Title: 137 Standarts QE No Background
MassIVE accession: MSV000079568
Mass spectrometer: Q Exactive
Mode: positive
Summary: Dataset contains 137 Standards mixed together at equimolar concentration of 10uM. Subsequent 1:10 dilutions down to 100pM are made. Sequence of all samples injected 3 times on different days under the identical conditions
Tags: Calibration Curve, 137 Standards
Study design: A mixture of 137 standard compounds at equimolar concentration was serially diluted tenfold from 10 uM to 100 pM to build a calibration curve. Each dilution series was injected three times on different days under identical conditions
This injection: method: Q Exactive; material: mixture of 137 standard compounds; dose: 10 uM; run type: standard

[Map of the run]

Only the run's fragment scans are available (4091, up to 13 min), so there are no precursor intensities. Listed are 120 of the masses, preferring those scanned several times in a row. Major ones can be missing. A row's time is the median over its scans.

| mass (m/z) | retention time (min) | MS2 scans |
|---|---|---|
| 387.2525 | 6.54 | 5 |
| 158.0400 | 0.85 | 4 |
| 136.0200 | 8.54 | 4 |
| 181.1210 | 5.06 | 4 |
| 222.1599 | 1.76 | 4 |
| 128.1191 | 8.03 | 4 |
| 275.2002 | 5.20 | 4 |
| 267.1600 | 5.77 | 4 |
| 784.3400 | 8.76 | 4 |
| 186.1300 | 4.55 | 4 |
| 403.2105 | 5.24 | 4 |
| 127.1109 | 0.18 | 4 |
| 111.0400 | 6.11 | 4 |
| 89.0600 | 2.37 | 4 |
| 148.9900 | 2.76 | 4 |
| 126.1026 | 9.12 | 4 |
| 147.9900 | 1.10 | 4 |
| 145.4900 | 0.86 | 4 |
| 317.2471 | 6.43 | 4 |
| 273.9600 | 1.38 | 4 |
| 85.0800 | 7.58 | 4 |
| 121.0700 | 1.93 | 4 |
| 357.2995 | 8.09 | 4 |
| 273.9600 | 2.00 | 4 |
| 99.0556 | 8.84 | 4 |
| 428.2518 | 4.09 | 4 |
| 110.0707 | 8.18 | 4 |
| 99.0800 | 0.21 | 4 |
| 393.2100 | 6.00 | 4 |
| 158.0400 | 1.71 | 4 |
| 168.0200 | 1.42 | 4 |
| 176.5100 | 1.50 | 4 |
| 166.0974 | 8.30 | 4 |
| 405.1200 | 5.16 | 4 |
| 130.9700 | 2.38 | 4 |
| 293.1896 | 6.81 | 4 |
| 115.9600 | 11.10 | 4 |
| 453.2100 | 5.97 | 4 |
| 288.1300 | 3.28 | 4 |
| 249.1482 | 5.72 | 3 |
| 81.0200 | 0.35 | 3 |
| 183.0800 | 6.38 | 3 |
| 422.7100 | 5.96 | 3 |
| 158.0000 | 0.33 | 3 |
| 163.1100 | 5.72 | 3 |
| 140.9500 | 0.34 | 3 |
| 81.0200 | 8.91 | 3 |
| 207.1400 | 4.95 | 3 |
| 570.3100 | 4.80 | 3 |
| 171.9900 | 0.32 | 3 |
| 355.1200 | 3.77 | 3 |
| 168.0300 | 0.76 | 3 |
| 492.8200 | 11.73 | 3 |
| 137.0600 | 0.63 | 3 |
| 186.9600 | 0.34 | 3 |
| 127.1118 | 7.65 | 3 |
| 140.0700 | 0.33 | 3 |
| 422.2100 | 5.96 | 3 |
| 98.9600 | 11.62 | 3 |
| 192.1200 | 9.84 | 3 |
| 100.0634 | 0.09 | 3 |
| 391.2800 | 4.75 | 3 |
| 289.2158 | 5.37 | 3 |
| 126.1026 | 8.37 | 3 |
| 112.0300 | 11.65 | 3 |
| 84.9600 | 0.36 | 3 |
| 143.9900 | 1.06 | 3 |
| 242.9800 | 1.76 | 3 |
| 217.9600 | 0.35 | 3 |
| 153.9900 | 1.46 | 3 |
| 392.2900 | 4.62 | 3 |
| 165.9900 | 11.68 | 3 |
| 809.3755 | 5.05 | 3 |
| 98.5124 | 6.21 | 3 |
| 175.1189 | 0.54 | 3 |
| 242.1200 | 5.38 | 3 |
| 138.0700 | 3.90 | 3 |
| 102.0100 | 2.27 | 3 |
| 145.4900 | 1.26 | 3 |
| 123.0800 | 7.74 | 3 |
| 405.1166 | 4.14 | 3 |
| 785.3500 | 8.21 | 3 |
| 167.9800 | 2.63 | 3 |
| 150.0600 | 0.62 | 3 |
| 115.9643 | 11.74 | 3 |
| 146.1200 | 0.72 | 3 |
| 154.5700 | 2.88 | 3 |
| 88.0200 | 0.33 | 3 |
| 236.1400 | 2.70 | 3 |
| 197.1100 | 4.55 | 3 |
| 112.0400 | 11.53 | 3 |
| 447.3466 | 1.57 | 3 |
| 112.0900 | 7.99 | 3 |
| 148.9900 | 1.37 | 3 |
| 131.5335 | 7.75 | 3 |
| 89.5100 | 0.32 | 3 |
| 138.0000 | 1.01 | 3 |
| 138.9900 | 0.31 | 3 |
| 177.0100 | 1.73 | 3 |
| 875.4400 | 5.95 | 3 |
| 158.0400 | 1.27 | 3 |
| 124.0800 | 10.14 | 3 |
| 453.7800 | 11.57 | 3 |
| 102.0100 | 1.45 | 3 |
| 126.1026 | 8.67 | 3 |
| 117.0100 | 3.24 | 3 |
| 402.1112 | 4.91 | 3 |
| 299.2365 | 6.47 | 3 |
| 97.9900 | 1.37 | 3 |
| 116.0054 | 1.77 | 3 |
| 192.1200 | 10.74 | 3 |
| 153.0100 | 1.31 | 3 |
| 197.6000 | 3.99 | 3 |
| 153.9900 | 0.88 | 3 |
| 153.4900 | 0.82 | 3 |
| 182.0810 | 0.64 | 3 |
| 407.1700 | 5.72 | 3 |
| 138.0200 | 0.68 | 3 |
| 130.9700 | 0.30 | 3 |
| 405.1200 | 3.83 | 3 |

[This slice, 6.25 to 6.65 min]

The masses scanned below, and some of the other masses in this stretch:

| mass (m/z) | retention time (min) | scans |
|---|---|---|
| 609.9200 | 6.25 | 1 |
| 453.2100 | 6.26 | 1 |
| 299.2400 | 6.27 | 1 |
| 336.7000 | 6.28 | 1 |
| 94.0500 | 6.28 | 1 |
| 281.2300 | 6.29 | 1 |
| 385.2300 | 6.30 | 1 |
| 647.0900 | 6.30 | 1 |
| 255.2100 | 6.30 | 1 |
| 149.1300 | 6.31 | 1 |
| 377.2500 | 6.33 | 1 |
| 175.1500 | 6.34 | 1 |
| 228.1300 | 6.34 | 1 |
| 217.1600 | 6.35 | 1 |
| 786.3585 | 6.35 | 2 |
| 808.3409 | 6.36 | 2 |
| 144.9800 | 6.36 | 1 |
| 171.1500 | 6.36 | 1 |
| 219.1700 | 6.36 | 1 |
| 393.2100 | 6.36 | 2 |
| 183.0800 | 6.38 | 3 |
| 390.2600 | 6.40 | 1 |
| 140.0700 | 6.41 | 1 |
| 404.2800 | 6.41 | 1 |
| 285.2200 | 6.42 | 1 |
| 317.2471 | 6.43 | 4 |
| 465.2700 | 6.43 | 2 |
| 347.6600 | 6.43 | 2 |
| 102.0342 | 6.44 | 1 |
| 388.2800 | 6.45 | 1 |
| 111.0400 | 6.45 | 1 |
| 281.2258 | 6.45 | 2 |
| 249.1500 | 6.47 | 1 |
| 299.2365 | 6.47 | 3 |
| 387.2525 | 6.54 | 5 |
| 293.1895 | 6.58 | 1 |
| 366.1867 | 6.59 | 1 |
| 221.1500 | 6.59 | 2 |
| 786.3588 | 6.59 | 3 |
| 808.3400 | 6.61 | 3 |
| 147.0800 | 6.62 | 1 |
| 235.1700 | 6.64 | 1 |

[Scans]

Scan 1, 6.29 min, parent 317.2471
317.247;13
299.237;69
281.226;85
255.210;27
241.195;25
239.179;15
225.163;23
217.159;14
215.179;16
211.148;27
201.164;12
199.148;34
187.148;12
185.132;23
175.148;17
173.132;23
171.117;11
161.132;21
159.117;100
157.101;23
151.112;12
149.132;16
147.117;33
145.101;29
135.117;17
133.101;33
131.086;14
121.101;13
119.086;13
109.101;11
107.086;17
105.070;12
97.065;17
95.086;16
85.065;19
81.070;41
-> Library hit: pregnenolone; C21H32O2; [M+H]+; CC(=O)C1CCC2C3CC=C4CC(O)CCC4(C)C3CCC12C. Isomers are not excluded.
Peak formulas, by exact mass: m/z 81.070 C6H9+; m/z 85.065 C5H9O+; m/z 95.086 C7H11+; m/z 97.065 C6H9O+; m/z 105.070 C8H9+; m/z 107.086 C8H11+; m/z 109.101 C8H13+; m/z 119.086 C9H11+ (C12H22O2 lost); m/z 121.101 C9H13+ (C12H20O2 lost); m/z 131.086 C10H11+ (C11H22O2 lost); m/z 133.101 C10H13+ (C11H20O2 lost); m/z 135.117 C10H15+ (C11H18O2 lost); m/z 145.101 C11H13+ (C10H20O2 lost); m/z 147.117 C11H15+ (C10H18O2 lost); m/z 149.132 C11H17+ (C10H16O2 lost); m/z 151.112 C10H15O+ (C11H18O lost); m/z 157.101 C12H13+ (C9H20O2 lost); m/z 159.117 C12H15+ (C9H18O2 lost); m/z 161.132 C12H17+ (C9H16O2 lost); m/z 171.117 C13H15+ (C8H18O2 lost); m/z 173.132 C13H17+ (C8H16O2 lost); m/z 175.148 C13H19+ (C8H14O2 lost); m/z 185.132 C14H17+ (C7H16O2 lost); m/z 187.148 C14H19+ (C7H14O2 lost); m/z 199.148 C15H19+ (C6H14O2 lost); m/z 215.179 C16H23+ (C5H10O2 lost); m/z 217.159 C15H21O+ (C6H12O lost); m/z 239.179 C18H23+; m/z 241.195 C18H25+ (C3H8O2 lost); m/z 255.210 C19H27+ (C2H6O2 lost); m/z 281.226 C21H29+ (2 H2O lost); m/z 299.237 C21H31O+ (H2O lost); m/z 317.247 precursor

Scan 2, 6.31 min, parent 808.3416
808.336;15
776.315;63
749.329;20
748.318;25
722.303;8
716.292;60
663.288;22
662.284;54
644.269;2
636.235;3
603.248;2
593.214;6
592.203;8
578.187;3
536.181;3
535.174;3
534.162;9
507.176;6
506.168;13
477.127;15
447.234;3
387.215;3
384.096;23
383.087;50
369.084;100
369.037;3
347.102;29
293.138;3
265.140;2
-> [M+Na]+, C43H51N3O11, COC1C=COC2(C)Oc3c(C)c(O)c4c(O)c(c5c(nc6cc(C)ccn65)c4c3C2=O)NC(=O)C(C)=CC=CC(C)C(O)C(C)C(O)C(C)C(OC(C)=O)C1C, Rifaximin [level 2]. Belongs to Phenylpropanoids and polyketides > Macrolactams.
Peak formulas, by exact mass: m/z 369.084 C20H14N2NaO4+; m/z 477.127 C23H22N2NaO8+; m/z 506.168 C28H25N3NaO5+; m/z 534.162 C29H25N3NaO6+; m/z 662.284 C37H41N3NaO7+ (C6H10O4 lost); m/z 716.292 C40H43N3NaO8+ (C3H8O3 lost); m/z 722.303 C39H45N3NaO9+ (C4H6O2 lost); m/z 748.318 C41H47N3NaO9+ (C2H4O2 lost); m/z 776.315 C42H47N3NaO10+ (CH4O lost); m/z 808.336 precursor

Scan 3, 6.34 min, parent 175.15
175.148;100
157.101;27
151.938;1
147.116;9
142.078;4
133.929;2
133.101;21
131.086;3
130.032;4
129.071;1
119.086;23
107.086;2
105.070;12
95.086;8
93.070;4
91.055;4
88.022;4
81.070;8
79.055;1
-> Low-mass fragments fit 133.101 C10H13+, 131.086 C10H11+, 119.086 C9H11+, 107.086 C8H11+, 105.070 C8H9+, 95.086 C7H11+, 93.070 C7H9+, 91.055 C7H7+, 81.070 C6H9+.

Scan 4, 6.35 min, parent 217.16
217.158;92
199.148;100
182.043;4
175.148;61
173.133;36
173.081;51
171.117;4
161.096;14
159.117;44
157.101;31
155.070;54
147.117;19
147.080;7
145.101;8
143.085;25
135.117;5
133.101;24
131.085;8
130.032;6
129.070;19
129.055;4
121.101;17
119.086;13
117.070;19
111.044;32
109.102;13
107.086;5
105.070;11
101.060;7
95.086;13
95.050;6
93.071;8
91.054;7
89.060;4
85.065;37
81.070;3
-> Low-mass fragments fit 173.133 C13H17+, 159.117 C12H15+, 157.101 C12H13+, 147.117 C11H15+, 145.101 C11H13+, 143.085 C11H11+, 133.101 C10H13+, 131.085 C10H11+, 129.070 C10H9+, 121.101 C9H13+, 119.086 C9H11+, 117.070 C9H9+, 109.102 C8H13+, 107.086 C8H11+, 105.070 C8H9+, 95.086 C7H11+, 95.050 C6H7O+, 93.071 C7H9+, 91.054 C7H7+, 85.065 C5H9O+.

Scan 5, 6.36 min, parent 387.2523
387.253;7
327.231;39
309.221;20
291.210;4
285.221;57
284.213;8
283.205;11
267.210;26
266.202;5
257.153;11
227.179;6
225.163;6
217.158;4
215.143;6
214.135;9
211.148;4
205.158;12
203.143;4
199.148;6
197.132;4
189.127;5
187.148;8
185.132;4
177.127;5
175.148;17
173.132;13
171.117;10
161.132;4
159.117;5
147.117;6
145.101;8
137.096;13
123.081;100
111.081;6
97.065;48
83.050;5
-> Putatively Medroxyprogesterone acetate (C24H34O4, [M+H]+): CC(=O)OC1(C(C)=O)CCC2C3CC(C)C4=CC(=O)CCC4(C)C3CCC21C No standard was run, so an isomer is possible.
Peak formulas, by exact mass: m/z 83.050 C5H7O+; m/z 97.065 C6H9O+; m/z 111.081 C7H11O+; m/z 123.081 C8H11O+; m/z 137.096 C9H13O+; m/z 145.101 C11H13+; m/z 147.117 C11H15+; m/z 159.117 C12H15+; m/z 161.132 C12H17+; m/z 171.117 C13H15+; m/z 173.132 C13H17+; m/z 175.148 C13H19+; m/z 177.127 C12H17O+; m/z 185.132 C14H17+; m/z 187.148 C14H19+; m/z 189.127 C13H17O+ (C11H18O3 lost); m/z 197.132 C15H17+ (C9H18O4 lost); m/z 199.148 C15H19+ (C9H16O4 lost); m/z 203.143 C14H19O+ (C10H16O3 lost); m/z 205.158 C14H21O+ (C10H14O3 lost); m/z 215.143 C15H19O+ (C9H16O3 lost); m/z 217.158 C15H21O+ (C9H14O3 lost); m/z 225.163 C17H21+ (C7H14O4 lost); m/z 227.179 C17H23+ (C7H12O4 lost); m/z 257.153 C17H21O2+ (C7H14O2 lost); m/z 267.210 C20H27+ (C4H8O4 lost); m/z 283.205 C20H27O+ (C4H8O3 lost); m/z 285.221 C20H29O+ (C4H6O3 lost); m/z 291.210 C22H27+; m/z 309.221 C22H29O+ (C2H6O3 lost); m/z 327.231 C22H31O2+ (piece *C1(C(C)=O)CCC2C3CC(C)C4=CC(=O)CCC4(C)C3CCC21C); m/z 387.253 precursor

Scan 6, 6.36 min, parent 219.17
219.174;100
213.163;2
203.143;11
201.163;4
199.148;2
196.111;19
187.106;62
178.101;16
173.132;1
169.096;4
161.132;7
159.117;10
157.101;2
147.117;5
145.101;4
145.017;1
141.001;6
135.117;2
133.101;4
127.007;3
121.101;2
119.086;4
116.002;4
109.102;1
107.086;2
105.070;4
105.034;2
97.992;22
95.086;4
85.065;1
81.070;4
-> Unassigned.

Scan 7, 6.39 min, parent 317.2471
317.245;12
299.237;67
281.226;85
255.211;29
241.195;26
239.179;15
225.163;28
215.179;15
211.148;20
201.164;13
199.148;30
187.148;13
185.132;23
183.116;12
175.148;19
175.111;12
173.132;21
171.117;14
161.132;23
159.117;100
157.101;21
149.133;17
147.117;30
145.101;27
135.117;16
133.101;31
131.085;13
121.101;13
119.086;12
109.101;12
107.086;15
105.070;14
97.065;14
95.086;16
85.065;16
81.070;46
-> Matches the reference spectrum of pregnenolone. Formula C21H32O2, ion [M+H]+, structure CC(=O)C1CCC2C3CC=C4CC(O)CCC4(C)C3CCC12C.
Peak formulas, by exact mass: m/z 81.070 C6H9+; m/z 85.065 C5H9O+; m/z 95.086 C7H11+; m/z 97.065 C6H9O+; m/z 105.070 C8H9+; m/z 107.086 C8H11+; m/z 109.101 C8H13+; m/z 119.086 C9H11+ (C12H22O2 lost); m/z 121.101 C9H13+ (C12H20O2 lost); m/z 131.085 C10H11+ (C11H22O2 lost); m/z 133.101 C10H13+ (C11H20O2 lost); m/z 135.117 C10H15+ (C11H18O2 lost); m/z 145.101 C11H13+ (C10H20O2 lost); m/z 147.117 C11H15+ (C10H18O2 lost); m/z 149.133 C11H17+ (C10H16O2 lost); m/z 157.101 C12H13+ (C9H20O2 lost); m/z 159.117 C12H15+ (C9H18O2 lost); m/z 161.132 C12H17+ (C9H16O2 lost); m/z 171.117 C13H15+ (C8H18O2 lost); m/z 173.132 C13H17+ (C8H16O2 lost); m/z 175.111 C12H15O+ (C9H18O lost); m/z 175.148 C13H19+ (C8H14O2 lost); m/z 185.132 C14H17+ (C7H16O2 lost); m/z 187.148 C14H19+ (C7H14O2 lost); m/z 199.148 C15H19+ (C6H14O2 lost); m/z 215.179 C16H23+ (C5H10O2 lost); m/z 239.179 C18H23+; m/z 241.195 C18H25+ (C3H8O2 lost); m/z 255.211 C19H27+ (C2H6O2 lost); m/z 281.226 C21H29+ (2 H2O lost); m/z 299.237 C21H31O+ (H2O lost); m/z 317.245 precursor

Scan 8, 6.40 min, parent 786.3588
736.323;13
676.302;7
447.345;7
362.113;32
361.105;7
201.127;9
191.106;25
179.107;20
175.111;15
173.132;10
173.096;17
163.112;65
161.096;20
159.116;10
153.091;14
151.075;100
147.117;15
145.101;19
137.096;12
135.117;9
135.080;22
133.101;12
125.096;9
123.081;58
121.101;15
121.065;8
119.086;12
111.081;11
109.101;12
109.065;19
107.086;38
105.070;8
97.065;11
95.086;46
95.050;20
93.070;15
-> Rifaximin, C43H51N3O11, [M+H]+, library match (level 2). SMILES C1(C)C(O)C(C)C=CC=C(C)C(=O)Nc2c(O)c3c(O)c(C)c4c(c3c3nc5cc(C)ccn5c23)C(=O)C(C)(OC=CC(OC)C(C)C(OC(C)=O)C(C)C1O)O4 Regioisomers cannot be ruled out by MS2.
Peak formulas, by exact mass: m/z 93.070 C7H9+; m/z 95.050 C6H7O+; m/z 95.086 C7H11+; m/z 97.065 C6H9O+; m/z 105.070 C8H9+; m/z 107.086 C8H11+; m/z 109.065 C7H9O+; m/z 109.101 C8H13+; m/z 111.081 C7H11O+; m/z 119.086 C9H11+; m/z 121.065 C8H9O+; m/z 121.101 C9H13+; m/z 123.081 C8H11O+; m/z 125.096 C8H13O+; m/z 133.101 C10H13+; m/z 135.080 C9H11O+; m/z 135.117 C10H15+; m/z 137.096 C9H13O+; m/z 145.101 C11H13+; m/z 147.117 C11H15+; m/z 151.075 C9H11O2+; m/z 153.091 C9H13O2+; m/z 159.116 C12H15+; m/z 161.096 C11H13O+; m/z 163.112 C11H15O+; m/z 173.096 C12H13O+; m/z 173.132 C13H17+; m/z 175.111 C12H15O+; m/z 179.107 C11H15O2+; m/z 191.106 C12H15O2+; m/z 201.127 C14H17O+; m/z 362.113 C20H16N3O4+

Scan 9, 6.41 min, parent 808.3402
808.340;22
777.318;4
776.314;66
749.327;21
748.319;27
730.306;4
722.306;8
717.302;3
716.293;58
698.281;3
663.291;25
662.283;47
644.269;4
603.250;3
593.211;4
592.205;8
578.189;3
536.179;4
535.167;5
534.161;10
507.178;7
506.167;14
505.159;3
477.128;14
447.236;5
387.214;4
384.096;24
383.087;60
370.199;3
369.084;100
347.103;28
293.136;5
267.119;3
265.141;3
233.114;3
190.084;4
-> [M+Na]+ of Rifaximin (C43H51N3O11); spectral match. COC1C=COC2(C)Oc3c(C)c(O)c4c(O)c(c5c(nc6cc(C)ccn65)c4c3C2=O)NC(=O)C(C)=CC=CC(C)C(O)C(C)C(O)C(C)C(OC(C)=O)C1C No standard was run, so an isomer is possible. Compound class: Phenylpropanoids and polyketides / Macrolactams.
Peak formulas, by exact mass: m/z 369.084 C20H14N2NaO4+; m/z 384.096 C20H15N3NaO4+; m/z 662.283 C37H41N3NaO7+ (C6H10O4 lost); m/z 748.319 C41H47N3NaO9+ (C2H4O2 lost); m/z 776.314 C42H47N3NaO10+ (CH4O lost); m/z 808.340 precursor

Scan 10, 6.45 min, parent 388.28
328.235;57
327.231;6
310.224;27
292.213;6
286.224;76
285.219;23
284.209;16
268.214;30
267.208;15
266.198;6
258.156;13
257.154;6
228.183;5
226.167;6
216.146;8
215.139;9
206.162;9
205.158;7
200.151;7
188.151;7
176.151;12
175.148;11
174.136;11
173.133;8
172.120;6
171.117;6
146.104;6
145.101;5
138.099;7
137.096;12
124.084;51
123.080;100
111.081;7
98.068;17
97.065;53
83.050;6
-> Low-mass fragments fit 173.133 C13H17+, 171.117 C13H15+, 145.101 C11H13+, 137.096 C9H13O+, 123.080 C8H11O+, 111.081 C7H11O+, 97.065 C6H9O+, 83.050 C5H7O+.

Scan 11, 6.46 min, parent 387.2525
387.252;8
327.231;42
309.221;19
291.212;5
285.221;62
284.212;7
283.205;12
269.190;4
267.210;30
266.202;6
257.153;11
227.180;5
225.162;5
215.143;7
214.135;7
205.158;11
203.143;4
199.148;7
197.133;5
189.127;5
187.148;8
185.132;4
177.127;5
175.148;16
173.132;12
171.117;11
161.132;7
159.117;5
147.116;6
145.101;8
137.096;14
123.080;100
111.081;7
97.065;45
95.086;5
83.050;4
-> Level 2: Medroxyprogesterone acetate | C24H34O4 | [M+H]+ | CC(=O)OC1(C(C)=O)CCC2C3CC(C)C4=CC(=O)CCC4(C)C3CCC21C Regioisomers cannot be ruled out by MS2. Class: Lipids and lipid-like molecules > Steroids and steroid derivatives.
Peak formulas, by exact mass: m/z 83.050 C5H7O+; m/z 95.086 C7H11+; m/z 97.065 C6H9O+; m/z 111.081 C7H11O+; m/z 123.080 C8H11O+; m/z 137.096 C9H13O+; m/z 145.101 C11H13+; m/z 147.116 C11H15+; m/z 159.117 C12H15+; m/z 161.132 C12H17+; m/z 171.117 C13H15+; m/z 173.132 C13H17+; m/z 175.148 C13H19+; m/z 177.127 C12H17O+; m/z 185.132 C14H17+; m/z 187.148 C14H19+; m/z 189.127 C13H17O+ (C11H18O3 lost); m/z 197.133 C15H17+ (C9H18O4 lost); m/z 199.148 C15H19+ (C9H16O4 lost); m/z 203.143 C14H19O+ (C10H16O3 lost); m/z 205.158 C14H21O+ (C10H14O3 lost); m/z 215.143 C15H19O+ (C9H16O3 lost); m/z 227.180 C17H23+ (C7H12O4 lost); m/z 257.153 C17H21O2+ (C7H14O2 lost); m/z 267.210 C20H27+ (C4H8O4 lost); m/z 269.190 C19H25O+ (C5H10O3 lost); m/z 283.205 C20H27O+ (C4H8O3 lost); m/z 285.221 C20H29O+ (C4H6O3 lost); m/z 291.212 C22H27+; m/z 309.221 C22H29O+ (C2H6O3 lost); m/z 327.231 C22H31O2+ (piece *C1(C(C)=O)CCC2C3CC(C)C4=CC(=O)CCC4(C)C3CCC21C); m/z 387.252 precursor

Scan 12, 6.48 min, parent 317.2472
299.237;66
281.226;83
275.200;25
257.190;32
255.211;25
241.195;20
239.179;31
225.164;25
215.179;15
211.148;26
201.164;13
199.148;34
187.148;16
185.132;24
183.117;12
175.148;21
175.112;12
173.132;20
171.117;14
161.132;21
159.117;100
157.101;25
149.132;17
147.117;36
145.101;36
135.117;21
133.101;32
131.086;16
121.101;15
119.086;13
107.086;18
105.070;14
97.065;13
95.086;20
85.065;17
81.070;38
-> [M+H]+ of pregnenolone (C21H32O2); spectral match. OC1CCC2(C)C(=CCC3C2CCC2(C)C(C(C)=O)CCC32)C1. Class: Steroids and steroid derivatives.
Peak formulas, by exact mass: m/z 81.070 C6H9+; m/z 85.065 C5H9O+; m/z 95.086 C7H11+; m/z 97.065 C6H9O+; m/z 105.070 C8H9+; m/z 107.086 C8H11+; m/z 119.086 C9H11+ (C12H22O2 lost); m/z 121.101 C9H13+ (C12H20O2 lost); m/z 131.086 C10H11+ (C11H22O2 lost); m/z 133.101 C10H13+ (C11H20O2 lost); m/z 135.117 C10H15+ (C11H18O2 lost); m/z 145.101 C11H13+ (C10H20O2 lost); m/z 147.117 C11H15+ (C10H18O2 lost); m/z 149.132 C11H17+ (C10H16O2 lost); m/z 157.101 C12H13+ (C9H20O2 lost); m/z 159.117 C12H15+ (C9H18O2 lost); m/z 161.132 C12H17+ (C9H16O2 lost); m/z 171.117 C13H15+ (C8H18O2 lost); m/z 173.132 C13H17+ (C8H16O2 lost); m/z 175.112 C12H15O+ (C9H18O lost); m/z 175.148 C13H19+ (C8H14O2 lost); m/z 185.132 C14H17+ (C7H16O2 lost); m/z 187.148 C14H19+ (C7H14O2 lost); m/z 199.148 C15H19+ (C6H14O2 lost); m/z 215.179 C16H23+ (C5H10O2 lost); m/z 239.179 C18H23+; m/z 241.195 C18H25+ (C3H8O2 lost); m/z 255.211 C19H27+ (C2H6O2 lost); m/z 281.226 C21H29+ (2 H2O lost); m/z 299.237 C21H31O+ (H2O lost)

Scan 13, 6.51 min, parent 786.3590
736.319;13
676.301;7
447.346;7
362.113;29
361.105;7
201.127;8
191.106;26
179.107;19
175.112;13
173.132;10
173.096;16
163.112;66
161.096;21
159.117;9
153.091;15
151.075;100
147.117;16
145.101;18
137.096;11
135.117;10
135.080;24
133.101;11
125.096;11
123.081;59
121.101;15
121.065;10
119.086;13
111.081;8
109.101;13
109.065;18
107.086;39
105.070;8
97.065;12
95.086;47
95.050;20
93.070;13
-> Level 2: Rifaximin | C43H51N3O11 | [M+H]+ | COC1C=COC2(C)Oc3c(C)c(O)c4c(O)c(c5c(nc6cc(C)ccn65)c4c3C2=O)NC(=O)C(C)=CC=CC(C)C(O)C(C)C(O)C(C)C(OC(C)=O)C1C. Belongs to Macrolactams.
Peak formulas, by exact mass: m/z 93.070 C7H9+; m/z 95.050 C6H7O+; m/z 95.086 C7H11+; m/z 97.065 C6H9O+; m/z 105.070 C8H9+; m/z 107.086 C8H11+; m/z 109.065 C7H9O+; m/z 109.101 C8H13+; m/z 111.081 C7H11O+; m/z 119.086 C9H11+; m/z 121.065 C8H9O+; m/z 121.101 C9H13+; m/z 123.081 C8H11O+; m/z 125.096 C8H13O+; m/z 133.101 C10H13+; m/z 135.080 C9H11O+; m/z 135.117 C10H15+; m/z 137.096 C9H13O+; m/z 145.101 C11H13+; m/z 147.117 C11H15+; m/z 151.075 C9H11O2+; m/z 153.091 C9H13O2+; m/z 159.117 C12H15+; m/z 161.096 C11H13O+; m/z 163.112 C11H15O+; m/z 173.096 C12H13O+; m/z 173.132 C13H17+; m/z 175.112 C12H15O+; m/z 179.107 C11H15O2+; m/z 191.106 C12H15O2+; m/z 201.127 C14H17O+; m/z 362.113 C20H16N3O4+

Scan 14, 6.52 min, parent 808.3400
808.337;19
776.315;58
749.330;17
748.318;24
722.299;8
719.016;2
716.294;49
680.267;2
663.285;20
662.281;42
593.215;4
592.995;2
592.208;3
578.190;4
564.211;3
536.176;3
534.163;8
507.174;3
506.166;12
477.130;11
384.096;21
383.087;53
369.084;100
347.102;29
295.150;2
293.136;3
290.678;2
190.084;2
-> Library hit: Rifaximin; C43H51N3O11; [M+Na]+; COC1C=COC2(C)Oc3c(C)c(O)c4c(O)c(c5c(nc6cc(C)ccn65)c4c3C2=O)NC(=O)C(C)=CC=CC(C)C(O)C(C)C(O)C(C)C(OC(C)=O)C1C.
Peak formulas, by exact mass: m/z 347.102 C20H15N2O4+; m/z 369.084 C20H14N2NaO4+; m/z 534.163 C29H25N3NaO6+; m/z 662.281 C37H41N3NaO7+ (C6H10O4 lost); m/z 748.318 C41H47N3NaO9+ (C2H4O2 lost); m/z 776.315 C42H47N3NaO10+ (CH4O lost); m/z 808.337 precursor

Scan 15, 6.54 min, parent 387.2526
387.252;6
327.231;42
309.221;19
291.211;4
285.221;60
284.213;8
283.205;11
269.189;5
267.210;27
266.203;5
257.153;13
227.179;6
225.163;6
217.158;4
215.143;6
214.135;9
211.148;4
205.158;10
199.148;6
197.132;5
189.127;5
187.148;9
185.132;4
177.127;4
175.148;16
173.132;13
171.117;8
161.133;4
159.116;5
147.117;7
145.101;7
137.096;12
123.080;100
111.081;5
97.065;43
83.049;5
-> [M+H]+ of Medroxyprogesterone acetate (C24H34O4); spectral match. CC(=O)OC1(C(C)=O)CCC2C3CC(C)C4=CC(=O)CCC4(C)C3CCC21C. Class: Lipids and lipid-like molecules / Steroids and steroid derivatives.
Peak formulas, by exact mass: m/z 83.049 C5H7O+; m/z 97.065 C6H9O+; m/z 111.081 C7H11O+; m/z 123.080 C8H11O+; m/z 137.096 C9H13O+; m/z 145.101 C11H13+; m/z 147.117 C11H15+; m/z 159.116 C12H15+; m/z 161.133 C12H17+; m/z 171.117 C13H15+; m/z 173.132 C13H17+; m/z 175.148 C13H19+; m/z 177.127 C12H17O+; m/z 185.132 C14H17+; m/z 187.148 C14H19+; m/z 189.127 C13H17O+ (C11H18O3 lost); m/z 197.132 C15H17+ (C9H18O4 lost); m/z 199.148 C15H19+ (C9H16O4 lost); m/z 205.158 C14H21O+ (C10H14O3 lost); m/z 215.143 C15H19O+ (C9H16O3 lost); m/z 217.158 C15H21O+ (C9H14O3 lost); m/z 225.163 C17H21+ (C7H14O4 lost); m/z 227.179 C17H23+ (C7H12O4 lost); m/z 257.153 C17H21O2+ (C7H14O2 lost); m/z 267.210 C20H27+ (C4H8O4 lost); m/z 269.189 C19H25O+ (C5H10O3 lost); m/z 283.205 C20H27O+ (C4H8O3 lost); m/z 285.221 C20H29O+ (C4H6O3 lost); m/z 291.211 C22H27+; m/z 309.221 C22H29O+ (C2H6O3 lost); m/z 327.231 C22H31O2+ (piece *C1(C(C)=O)CCC2C3CC(C)C4=CC(=O)CCC4(C)C3CCC21C); m/z 387.252 precursor

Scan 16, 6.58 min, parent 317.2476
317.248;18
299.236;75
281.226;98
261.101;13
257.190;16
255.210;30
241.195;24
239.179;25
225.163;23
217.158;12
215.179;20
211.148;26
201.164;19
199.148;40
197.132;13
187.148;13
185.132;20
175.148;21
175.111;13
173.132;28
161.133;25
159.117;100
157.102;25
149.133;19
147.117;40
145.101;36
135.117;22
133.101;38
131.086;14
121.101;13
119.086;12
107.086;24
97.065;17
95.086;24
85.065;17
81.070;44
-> Neutral formula C21H32O2 ([M+H]+); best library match pregnenolone, SMILES CC(=O)C1CCC2C3CC=C4CC(O)CCC4(C)C3CCC12C. Isomers are not excluded. (Steroids and steroid derivatives).
Peak formulas, by exact mass: m/z 81.070 C6H9+; m/z 85.065 C5H9O+; m/z 95.086 C7H11+; m/z 97.065 C6H9O+; m/z 107.086 C8H11+; m/z 119.086 C9H11+ (C12H22O2 lost); m/z 121.101 C9H13+ (C12H20O2 lost); m/z 131.086 C10H11+ (C11H22O2 lost); m/z 133.101 C10H13+ (C11H20O2 lost); m/z 135.117 C10H15+ (C11H18O2 lost); m/z 145.101 C11H13+ (C10H20O2 lost); m/z 147.117 C11H15+ (C10H18O2 lost); m/z 149.133 C11H17+ (C10H16O2 lost); m/z 157.102 C12H13+ (C9H20O2 lost); m/z 159.117 C12H15+ (C9H18O2 lost); m/z 161.133 C12H17+ (C9H16O2 lost); m/z 173.132 C13H17+ (C8H16O2 lost); m/z 175.111 C12H15O+ (C9H18O lost); m/z 175.148 C13H19+ (C8H14O2 lost); m/z 185.132 C14H17+ (C7H16O2 lost); m/z 187.148 C14H19+ (C7H14O2 lost); m/z 199.148 C15H19+ (C6H14O2 lost); m/z 215.179 C16H23+ (C5H10O2 lost); m/z 217.158 C15H21O+ (C6H12O lost); m/z 239.179 C18H23+; m/z 241.195 C18H25+ (C3H8O2 lost); m/z 255.210 C19H27+ (C2H6O2 lost); m/z 281.226 C21H29+ (2 H2O lost); m/z 299.236 C21H31O+ (H2O lost); m/z 317.248 precursor

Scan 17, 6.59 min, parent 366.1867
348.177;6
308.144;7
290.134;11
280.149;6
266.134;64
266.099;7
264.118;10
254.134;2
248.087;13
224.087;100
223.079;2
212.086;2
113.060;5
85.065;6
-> Low-mass fragments fit 113.060 C6H9O2+, 85.065 C5H9O+.

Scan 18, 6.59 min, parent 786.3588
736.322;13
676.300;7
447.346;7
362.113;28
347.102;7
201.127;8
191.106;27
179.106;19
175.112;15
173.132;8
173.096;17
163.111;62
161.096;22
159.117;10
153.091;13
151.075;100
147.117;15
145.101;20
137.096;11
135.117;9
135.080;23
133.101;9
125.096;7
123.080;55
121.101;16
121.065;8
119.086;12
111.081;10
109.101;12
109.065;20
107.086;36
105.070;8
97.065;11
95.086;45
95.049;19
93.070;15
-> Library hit: Rifaximin; C43H51N3O11; [M+H]+; COC1C=COC2(C)Oc3c(C)c(O)c4c(O)c(c5c(nc6cc(C)ccn65)c4c3C2=O)NC(=O)C(C)=CC=CC(C)C(O)C(C)C(O)C(C)C(OC(C)=O)C1C.
Peak formulas, by exact mass: m/z 93.070 C7H9+; m/z 95.049 C6H7O+; m/z 95.086 C7H11+; m/z 97.065 C6H9O+; m/z 105.070 C8H9+; m/z 107.086 C8H11+; m/z 109.065 C7H9O+; m/z 109.101 C8H13+; m/z 111.081 C7H11O+; m/z 119.086 C9H11+; m/z 121.065 C8H9O+; m/z 121.101 C9H13+; m/z 123.080 C8H11O+; m/z 125.096 C8H13O+; m/z 133.101 C10H13+; m/z 135.080 C9H11O+; m/z 135.117 C10H15+; m/z 137.096 C9H13O+; m/z 145.101 C11H13+; m/z 147.117 C11H15+; m/z 151.075 C9H11O2+; m/z 153.091 C9H13O2+; m/z 159.117 C12H15+; m/z 161.096 C11H13O+; m/z 163.111 C11H15O+; m/z 173.096 C12H13O+; m/z 173.132 C13H17+; m/z 175.112 C12H15O+; m/z 179.106 C11H15O2+; m/z 191.106 C12H15O2+; m/z 201.127 C14H17O+; m/z 362.113 C20H16N3O4+

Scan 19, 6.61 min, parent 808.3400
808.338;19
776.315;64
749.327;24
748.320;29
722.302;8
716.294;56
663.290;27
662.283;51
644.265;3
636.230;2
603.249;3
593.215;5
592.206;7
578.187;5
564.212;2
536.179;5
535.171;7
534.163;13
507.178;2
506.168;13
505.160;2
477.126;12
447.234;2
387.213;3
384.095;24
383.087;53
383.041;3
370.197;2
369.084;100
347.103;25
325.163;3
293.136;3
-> Putatively Rifaximin (C43H51N3O11, [M+Na]+): COC1C=COC2(C)Oc3c(C)c(O)c4c(O)c(c5c(nc6cc(C)ccn65)c4c3C2=O)NC(=O)C(C)=CC=CC(C)C(O)C(C)C(O)C(C)C(OC(C)=O)C1C. (Macrolactams).
Peak formulas, by exact mass: m/z 369.084 C20H14N2NaO4+; m/z 384.095 C20H15N3NaO4+; m/z 477.126 C23H22N2NaO8+; m/z 534.163 C29H25N3NaO6+; m/z 662.283 C37H41N3NaO7+ (C6H10O4 lost); m/z 722.302 C39H45N3NaO9+ (C4H6O2 lost); m/z 748.320 C41H47N3NaO9+ (C2H4O2 lost); m/z 776.315 C42H47N3NaO10+ (CH4O lost); m/z 808.338 precursor

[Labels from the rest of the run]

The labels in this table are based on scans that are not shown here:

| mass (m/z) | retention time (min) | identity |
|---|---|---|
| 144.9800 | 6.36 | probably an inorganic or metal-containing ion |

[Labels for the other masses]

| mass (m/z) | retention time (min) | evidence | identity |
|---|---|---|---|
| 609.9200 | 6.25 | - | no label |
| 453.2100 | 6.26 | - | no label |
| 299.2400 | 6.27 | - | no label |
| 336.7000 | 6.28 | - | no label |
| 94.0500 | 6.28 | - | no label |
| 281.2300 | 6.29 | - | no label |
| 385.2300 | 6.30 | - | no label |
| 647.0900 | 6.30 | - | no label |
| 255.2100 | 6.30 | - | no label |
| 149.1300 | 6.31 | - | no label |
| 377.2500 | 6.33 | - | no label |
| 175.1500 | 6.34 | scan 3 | no label |
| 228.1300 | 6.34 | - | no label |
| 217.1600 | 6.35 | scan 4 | no label |
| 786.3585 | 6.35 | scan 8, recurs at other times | putatively Rifaximin, C43H51N3O11 [M+H]+ (perhaps background, or a peak's tail) |
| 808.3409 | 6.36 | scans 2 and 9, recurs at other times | putatively Rifaximin, C43H51N3O11 [M+Na]+ (perhaps background, or a peak's tail) |
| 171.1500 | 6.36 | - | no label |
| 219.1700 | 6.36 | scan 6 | no label |
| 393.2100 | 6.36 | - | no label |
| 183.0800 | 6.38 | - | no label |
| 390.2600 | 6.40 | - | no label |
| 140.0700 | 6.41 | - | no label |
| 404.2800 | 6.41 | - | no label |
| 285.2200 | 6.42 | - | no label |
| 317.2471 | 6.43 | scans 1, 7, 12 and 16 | putatively pregnenolone, C21H32O2 [M+H]+ |
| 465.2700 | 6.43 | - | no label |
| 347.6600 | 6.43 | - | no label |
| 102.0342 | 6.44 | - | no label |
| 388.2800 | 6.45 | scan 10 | no label |
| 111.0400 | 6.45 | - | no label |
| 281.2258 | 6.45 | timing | probably [M+H-2H2O]+ of the molecule that gives 317.2471 (putatively pregnenolone) |
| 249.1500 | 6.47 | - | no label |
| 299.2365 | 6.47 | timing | probably [M+H-H2O]+ of the molecule that gives 317.2471 (putatively pregnenolone) |
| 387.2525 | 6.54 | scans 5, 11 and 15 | putatively Medroxyprogesterone acetate, C24H34O4 [M+H]+ |
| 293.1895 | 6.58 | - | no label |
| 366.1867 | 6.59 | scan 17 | no label |
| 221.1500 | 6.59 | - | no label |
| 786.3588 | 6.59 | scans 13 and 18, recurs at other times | putatively Rifaximin, C43H51N3O11 [M+H]+ (perhaps background, or a peak's tail) |
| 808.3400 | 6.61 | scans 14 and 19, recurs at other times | putatively Rifaximin, C43H51N3O11 [M+Na]+ (perhaps background, or a peak's tail) |
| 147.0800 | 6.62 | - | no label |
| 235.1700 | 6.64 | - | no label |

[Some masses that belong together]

- At 6.43 min, 3 masses probably come from one molecule, putatively pregnenolone (C21H32O2): 317.2471 [M+H]+, 299.2365 [M+H-H2O]+ and 281.2258 [M+H-2H2O]+.